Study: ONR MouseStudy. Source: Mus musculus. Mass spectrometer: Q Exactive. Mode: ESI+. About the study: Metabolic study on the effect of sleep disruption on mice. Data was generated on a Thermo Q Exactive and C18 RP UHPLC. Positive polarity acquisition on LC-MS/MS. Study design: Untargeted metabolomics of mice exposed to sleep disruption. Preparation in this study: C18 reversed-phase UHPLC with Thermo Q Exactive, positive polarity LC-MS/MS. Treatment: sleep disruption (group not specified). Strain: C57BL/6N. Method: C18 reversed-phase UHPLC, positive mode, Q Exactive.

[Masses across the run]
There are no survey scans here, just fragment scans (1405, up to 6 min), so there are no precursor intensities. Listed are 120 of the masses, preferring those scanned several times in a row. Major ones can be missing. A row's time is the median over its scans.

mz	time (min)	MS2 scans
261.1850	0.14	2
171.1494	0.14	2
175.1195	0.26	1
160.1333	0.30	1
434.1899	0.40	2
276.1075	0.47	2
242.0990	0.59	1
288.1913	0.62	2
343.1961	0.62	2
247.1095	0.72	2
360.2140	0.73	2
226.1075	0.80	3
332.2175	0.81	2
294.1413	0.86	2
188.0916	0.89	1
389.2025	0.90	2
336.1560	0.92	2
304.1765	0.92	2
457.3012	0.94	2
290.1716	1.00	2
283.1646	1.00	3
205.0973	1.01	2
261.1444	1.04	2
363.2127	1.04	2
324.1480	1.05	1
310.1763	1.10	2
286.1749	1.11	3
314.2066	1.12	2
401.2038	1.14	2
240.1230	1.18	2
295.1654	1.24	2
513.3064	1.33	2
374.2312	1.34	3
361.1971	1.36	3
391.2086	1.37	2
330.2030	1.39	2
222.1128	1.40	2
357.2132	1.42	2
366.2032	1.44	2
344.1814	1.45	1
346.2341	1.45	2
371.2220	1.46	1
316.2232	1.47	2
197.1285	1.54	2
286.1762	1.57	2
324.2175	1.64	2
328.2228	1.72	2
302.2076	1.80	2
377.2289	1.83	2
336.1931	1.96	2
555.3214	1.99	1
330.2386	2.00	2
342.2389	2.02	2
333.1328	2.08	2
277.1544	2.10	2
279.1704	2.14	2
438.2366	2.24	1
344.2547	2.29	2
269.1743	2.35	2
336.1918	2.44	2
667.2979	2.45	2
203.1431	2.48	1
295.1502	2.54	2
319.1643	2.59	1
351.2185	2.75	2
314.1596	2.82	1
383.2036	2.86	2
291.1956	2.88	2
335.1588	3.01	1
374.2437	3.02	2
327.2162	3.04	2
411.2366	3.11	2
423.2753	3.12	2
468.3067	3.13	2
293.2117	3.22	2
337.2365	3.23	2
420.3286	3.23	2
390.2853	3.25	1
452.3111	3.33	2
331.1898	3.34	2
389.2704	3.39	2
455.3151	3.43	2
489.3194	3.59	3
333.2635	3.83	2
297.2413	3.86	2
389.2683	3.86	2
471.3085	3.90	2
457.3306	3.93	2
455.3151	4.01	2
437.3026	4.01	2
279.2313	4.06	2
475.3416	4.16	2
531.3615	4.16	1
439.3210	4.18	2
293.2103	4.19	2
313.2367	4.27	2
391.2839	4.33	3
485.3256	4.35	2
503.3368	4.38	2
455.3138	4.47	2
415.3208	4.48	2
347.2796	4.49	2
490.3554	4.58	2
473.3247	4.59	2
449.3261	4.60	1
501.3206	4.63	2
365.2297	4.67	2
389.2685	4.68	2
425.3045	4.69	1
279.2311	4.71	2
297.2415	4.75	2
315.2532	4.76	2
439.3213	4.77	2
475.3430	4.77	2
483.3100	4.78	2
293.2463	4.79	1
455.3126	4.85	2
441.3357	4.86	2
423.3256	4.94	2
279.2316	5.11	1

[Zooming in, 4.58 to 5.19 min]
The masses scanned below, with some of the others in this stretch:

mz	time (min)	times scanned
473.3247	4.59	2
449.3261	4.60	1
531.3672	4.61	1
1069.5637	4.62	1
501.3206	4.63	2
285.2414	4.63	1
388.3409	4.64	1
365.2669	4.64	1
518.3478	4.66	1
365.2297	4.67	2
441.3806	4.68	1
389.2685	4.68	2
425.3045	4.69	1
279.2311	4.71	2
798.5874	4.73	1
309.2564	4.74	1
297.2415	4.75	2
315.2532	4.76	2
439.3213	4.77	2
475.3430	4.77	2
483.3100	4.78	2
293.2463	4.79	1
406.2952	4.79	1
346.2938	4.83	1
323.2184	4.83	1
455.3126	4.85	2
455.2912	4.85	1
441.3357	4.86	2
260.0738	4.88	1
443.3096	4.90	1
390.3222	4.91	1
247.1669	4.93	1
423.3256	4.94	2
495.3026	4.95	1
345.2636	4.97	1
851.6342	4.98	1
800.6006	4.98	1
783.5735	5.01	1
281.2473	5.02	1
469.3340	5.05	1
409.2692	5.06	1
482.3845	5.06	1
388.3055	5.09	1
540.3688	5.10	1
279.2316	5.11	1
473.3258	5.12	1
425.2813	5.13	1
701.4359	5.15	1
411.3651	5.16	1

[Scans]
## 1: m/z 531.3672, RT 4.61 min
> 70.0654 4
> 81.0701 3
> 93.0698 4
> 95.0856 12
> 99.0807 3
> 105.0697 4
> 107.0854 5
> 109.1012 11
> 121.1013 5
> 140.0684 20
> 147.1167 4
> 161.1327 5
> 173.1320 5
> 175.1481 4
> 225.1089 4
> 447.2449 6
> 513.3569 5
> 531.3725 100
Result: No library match. Formula: undetermined. Precursor loses H2O to 513.3569. By mass alone: 173.1320 C13H17+, 161.1327 C12H17+, 109.1012 C8H13+, 107.0854 C8H11+, 95.0856 C7H11+.

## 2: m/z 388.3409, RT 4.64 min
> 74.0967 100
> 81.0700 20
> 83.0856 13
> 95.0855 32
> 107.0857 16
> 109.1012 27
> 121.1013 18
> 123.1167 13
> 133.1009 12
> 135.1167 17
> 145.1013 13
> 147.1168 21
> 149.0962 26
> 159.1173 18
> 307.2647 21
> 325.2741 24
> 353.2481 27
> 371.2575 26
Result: Ion formula probably C22H46NO4+. A better scan would help confirm this.

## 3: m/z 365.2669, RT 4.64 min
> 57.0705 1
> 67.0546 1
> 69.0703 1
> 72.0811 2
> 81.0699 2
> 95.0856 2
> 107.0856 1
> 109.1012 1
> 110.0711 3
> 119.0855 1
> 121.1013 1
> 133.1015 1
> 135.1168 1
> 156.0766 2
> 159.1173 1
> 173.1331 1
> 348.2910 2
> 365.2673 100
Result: Ion formula probably C20H38NaO4+. This ion alone may not settle the call.

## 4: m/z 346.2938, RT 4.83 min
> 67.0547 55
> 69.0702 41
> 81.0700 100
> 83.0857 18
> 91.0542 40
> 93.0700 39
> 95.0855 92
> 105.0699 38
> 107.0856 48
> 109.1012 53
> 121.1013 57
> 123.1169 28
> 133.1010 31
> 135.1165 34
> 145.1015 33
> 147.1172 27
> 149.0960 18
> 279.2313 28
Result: Likely formula C19H36O4 ([M+NH4]+, ion C19H40NO4+).

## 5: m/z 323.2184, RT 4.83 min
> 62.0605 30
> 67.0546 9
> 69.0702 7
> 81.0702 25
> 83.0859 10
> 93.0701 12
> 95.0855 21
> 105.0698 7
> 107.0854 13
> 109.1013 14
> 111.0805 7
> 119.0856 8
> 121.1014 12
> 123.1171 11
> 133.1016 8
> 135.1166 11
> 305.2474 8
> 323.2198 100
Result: Likely formula C17H32O4 ([M+Na]+, ion C17H32NaO4+). This ion alone may not settle the call.

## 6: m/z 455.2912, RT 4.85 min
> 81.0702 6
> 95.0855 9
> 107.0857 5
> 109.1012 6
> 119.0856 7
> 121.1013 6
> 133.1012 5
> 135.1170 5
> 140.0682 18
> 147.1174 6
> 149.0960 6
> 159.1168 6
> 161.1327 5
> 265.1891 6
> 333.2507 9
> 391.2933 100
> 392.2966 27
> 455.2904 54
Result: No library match. Tentative formulas, best first: C27H39N2O4+, score 0.11. By mass alone: 159.1168 C12H15+, 147.1174 C11H15+, 119.0856 C9H11+, 95.0855 C7H11+, 81.0702 C6H9+.

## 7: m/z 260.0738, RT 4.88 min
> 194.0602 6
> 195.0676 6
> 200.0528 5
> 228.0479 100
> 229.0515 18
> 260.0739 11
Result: Likely formula C14H13NO2S ([M+H]+, ion C14H14NO2S+).
Chance of each structure for C14H13NO2S [M+H]+:
  0.12 COC(=O)C1=CSC(C)c2c1[nH]c1ccccc21
  0.88 something else

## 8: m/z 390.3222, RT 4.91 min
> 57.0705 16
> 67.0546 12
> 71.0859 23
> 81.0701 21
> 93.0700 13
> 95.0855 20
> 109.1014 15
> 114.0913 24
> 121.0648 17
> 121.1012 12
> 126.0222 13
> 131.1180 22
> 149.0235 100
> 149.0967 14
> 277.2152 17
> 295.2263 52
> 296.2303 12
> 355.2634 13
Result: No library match. Formula: undetermined. By mass alone: 109.1014 C8H13+, 95.0855 C7H11+, 81.0701 C6H9+, 71.0859 C5H11+, 57.0705 C4H9+.

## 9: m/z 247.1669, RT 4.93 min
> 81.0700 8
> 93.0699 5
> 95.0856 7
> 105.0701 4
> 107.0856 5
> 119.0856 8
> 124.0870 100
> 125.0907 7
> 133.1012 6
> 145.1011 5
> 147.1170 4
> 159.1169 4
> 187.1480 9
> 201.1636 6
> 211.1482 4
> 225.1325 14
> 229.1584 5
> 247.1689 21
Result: Ion formula probably C12H19N6+. A better scan would help confirm this.

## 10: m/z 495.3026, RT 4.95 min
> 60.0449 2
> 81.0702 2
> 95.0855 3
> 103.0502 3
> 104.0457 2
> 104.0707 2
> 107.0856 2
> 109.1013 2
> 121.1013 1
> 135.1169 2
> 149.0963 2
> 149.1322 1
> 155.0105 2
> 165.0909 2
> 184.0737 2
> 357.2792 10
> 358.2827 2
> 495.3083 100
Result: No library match. Formula: undetermined. By mass alone: 149.0963 C10H13O+, 109.1013 C8H13+, 103.0502 C3H7N2O2+, 95.0855 C7H11+, 81.0702 C6H9+.

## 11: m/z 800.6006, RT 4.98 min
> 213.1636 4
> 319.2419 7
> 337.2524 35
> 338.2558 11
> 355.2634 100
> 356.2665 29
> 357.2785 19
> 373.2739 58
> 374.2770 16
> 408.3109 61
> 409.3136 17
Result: Ion formula probably C48H82NO8+. This ion alone may not settle the call.

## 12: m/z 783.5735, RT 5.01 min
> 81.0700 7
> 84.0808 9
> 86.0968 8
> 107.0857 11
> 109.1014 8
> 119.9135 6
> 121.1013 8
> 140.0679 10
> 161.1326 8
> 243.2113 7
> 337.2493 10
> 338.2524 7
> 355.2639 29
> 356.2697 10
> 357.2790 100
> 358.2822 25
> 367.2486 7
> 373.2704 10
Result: Tentatively CC(CCC(=O)O)C1CCC2C3C(O)CC4CC(OC(=O)CCC(C)C5CCC6C7C(O)CC8CC(O)CCC8(C)C7CC(O)C56C)CCC4(C)C3CCC12C or a related isomer (C48H78O8, [M+H]+).
Chance of each structure for C48H78O8 [M+H]+:
  0.38 CC(CCC(=O)O)C1CCC2C3C(O)CC4CC(OC(=O)CCC(C)C5CCC6C7C(O)CC8CC(O)CCC8(C)C7CC(O)C56C)CCC4(C)C3CCC12C
  0.10 CC(CCC(=O)OC1CCC2(C)C(C1)CC(O)C1C2CC(O)C2(C)C(C(C)CCC(=O)O)CCC12)C1CCC2C3CCC4CC(O)CCC4(C)C3CC(O)C12C
  0.07 CC(CCC(=O)OC1CCC2(C)C(C1)CC(O)C1C2CC(O)C2(C)C(C(C)CCC(=O)O)CCC12)C1CCC2C3C(O)CC4CC(O)CCC4(C)C3CCC12C
  0.45 something else

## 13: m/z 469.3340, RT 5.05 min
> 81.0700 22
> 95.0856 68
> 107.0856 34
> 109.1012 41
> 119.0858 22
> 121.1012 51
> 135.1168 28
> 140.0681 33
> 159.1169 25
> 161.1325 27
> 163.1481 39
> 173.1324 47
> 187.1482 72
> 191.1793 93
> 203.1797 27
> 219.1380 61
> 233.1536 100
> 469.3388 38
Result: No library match. Formula: undetermined. By mass alone: 173.1324 C13H17+, 163.1481 C12H19+, 109.1012 C8H13+, 107.0856 C8H11+, 95.0856 C7H11+.

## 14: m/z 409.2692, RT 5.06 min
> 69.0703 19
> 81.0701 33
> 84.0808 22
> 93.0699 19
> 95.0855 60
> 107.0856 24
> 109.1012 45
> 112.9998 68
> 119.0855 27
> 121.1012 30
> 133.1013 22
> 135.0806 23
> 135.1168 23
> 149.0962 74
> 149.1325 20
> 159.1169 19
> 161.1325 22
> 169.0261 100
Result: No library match. Formula: undetermined. By mass alone: 119.0855 C9H11+, 109.1012 C8H13+, 107.0856 C8H11+, 95.0855 C7H11+, 81.0701 C6H9+.

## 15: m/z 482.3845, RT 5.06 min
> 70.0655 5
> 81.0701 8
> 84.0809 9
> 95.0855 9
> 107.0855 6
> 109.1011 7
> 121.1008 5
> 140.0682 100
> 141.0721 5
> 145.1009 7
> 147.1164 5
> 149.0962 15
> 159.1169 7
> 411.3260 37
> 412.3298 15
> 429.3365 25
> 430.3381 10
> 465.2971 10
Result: Assigned ions: 429.3365 C28H45O3+, 411.3260 C28H43O2+, 149.0962 C10H13O+. The ion is C28H52NO5+. Much of the strong signal is not assigned to this ion.

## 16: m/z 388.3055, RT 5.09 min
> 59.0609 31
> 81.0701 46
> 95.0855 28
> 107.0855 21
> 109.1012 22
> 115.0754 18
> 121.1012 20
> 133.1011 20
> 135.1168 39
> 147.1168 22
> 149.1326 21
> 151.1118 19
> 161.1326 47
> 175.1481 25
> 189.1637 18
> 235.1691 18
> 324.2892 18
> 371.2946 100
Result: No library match. Formula: undetermined. Precursor loses CH2O2 + H2O to 324.2892. By mass alone: 161.1326 C12H17+, 135.1168 C10H15+, 95.0855 C7H11+, 81.0701 C6H9+, 59.0609 C2H7N2+.

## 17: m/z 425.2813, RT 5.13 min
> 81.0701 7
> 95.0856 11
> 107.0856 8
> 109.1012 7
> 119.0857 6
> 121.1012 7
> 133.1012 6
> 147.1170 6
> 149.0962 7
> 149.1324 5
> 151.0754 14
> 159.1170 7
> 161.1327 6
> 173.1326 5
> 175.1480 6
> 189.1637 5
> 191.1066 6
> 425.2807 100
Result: Ion formula probably C21H42N2NaO3S+. This ion alone may not settle the call.

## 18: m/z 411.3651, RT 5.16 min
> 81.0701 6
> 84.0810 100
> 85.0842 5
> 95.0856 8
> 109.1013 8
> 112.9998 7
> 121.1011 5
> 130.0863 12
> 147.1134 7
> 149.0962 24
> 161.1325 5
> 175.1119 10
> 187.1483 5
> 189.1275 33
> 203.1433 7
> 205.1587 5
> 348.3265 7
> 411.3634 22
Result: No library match. Formula: undetermined. By mass alone: 161.1325 C12H17+, 109.1013 C8H13+, 95.0856 C7H11+, 84.0810 C5H10N+, 81.0701 C6H9+. Commonly read as 84.0810 (lysine or pipecolate immonium), though other structures fit.

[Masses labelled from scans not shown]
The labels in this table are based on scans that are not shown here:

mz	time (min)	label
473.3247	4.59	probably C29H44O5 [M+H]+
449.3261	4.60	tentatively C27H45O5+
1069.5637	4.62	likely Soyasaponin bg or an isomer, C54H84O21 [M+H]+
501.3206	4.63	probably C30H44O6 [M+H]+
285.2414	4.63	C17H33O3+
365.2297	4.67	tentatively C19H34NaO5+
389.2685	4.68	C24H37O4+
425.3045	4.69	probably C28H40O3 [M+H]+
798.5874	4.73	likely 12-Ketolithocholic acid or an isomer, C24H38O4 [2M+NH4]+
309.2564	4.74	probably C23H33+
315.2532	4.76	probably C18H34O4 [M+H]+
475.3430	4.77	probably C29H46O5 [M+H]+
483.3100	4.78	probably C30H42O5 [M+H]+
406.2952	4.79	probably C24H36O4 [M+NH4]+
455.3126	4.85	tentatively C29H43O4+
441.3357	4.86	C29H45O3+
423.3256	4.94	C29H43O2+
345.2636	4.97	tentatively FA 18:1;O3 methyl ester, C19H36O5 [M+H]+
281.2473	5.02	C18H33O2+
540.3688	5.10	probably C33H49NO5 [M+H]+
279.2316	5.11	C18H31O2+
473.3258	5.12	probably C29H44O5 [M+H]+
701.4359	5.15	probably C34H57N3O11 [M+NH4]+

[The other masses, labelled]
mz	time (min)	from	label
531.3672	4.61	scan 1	unknown
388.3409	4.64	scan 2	tentatively C22H46NO4+
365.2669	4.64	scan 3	tentatively C20H38NaO4+
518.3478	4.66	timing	probably [M+NH4]+ of the molecule that gives 501.3206 (C30H44O6)
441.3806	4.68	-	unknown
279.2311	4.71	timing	probably [M+H-2H2O]+ of the molecule that gives 315.2532 (C18H34O4)
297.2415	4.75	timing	probably [M+H-H2O]+ of the molecule that gives 315.2532 (C18H34O4)
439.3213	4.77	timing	probably [M+H-2H2O]+ of the molecule that gives 475.3430 (C29H46O5)
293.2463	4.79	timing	probably [M+H-2H2O]+ of the molecule that gives 346.2938 (C19H36O4)
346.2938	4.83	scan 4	probably C19H36O4 [M+NH4]+
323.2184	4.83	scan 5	probably C17H32O4 [M+Na]+
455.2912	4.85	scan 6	unknown
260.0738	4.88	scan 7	probably C14H13NO2S [M+H]+
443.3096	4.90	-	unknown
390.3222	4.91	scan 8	unknown
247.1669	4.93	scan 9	tentatively C12H19N6+
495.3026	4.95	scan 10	unknown
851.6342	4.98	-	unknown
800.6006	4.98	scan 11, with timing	probably [M+NH4]+ of the molecule that gives 783.5735 (C48H78O8)
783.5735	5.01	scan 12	tentatively CC(CCC(=O)O)C1CCC2C3C(O)CC4CC(OC(=O)CCC(C)C5CCC6C7C(O)CC8CC(O)CCC8(C)C7CC(O)C56C)CCC4(C)C3CCC12C or an isomer, C48H78O8 [M+H]+
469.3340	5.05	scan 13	unknown
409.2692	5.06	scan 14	unknown
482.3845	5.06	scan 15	probably C28H52NO5+ (the spectrum may be mixed)
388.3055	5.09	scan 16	unknown
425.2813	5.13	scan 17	tentatively C21H42N2NaO3S+
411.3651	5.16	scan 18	unknown

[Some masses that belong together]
- At 4.63 min, 2 masses probably come from one molecule, C30H44O6: 501.3206 [M+H]+ and 518.3478 [M+NH4]+.
- At 4.76 min, 3 masses probably come from one molecule, C18H34O4: 315.2532 [M+H]+, 297.2415 [M+H-H2O]+ and 279.2311 [M+H-2H2O]+.
- At 4.77 min, 2 masses probably come from one molecule, C29H46O5: 475.3430 [M+H]+ and 439.3213 [M+H-2H2O]+.
- At 4.83 min, 2 masses probably come from one molecule, C19H36O4: 346.2938 [M+NH4]+ and 293.2463 [M+H-2H2O]+.
- At 5.01 min, 2 masses probably come from one molecule, tentatively CC(CCC(=O)O)C1CCC2C3C(O)CC4CC(OC(=O)CCC(C)C5CCC6C7C(O)CC8CC(O)CCC8(C)C7CC(O)C56C)CCC4(C)C3CCC12C or an isomer (C48H78O8): 783.5735 [M+H]+ and 800.6006 [M+NH4]+.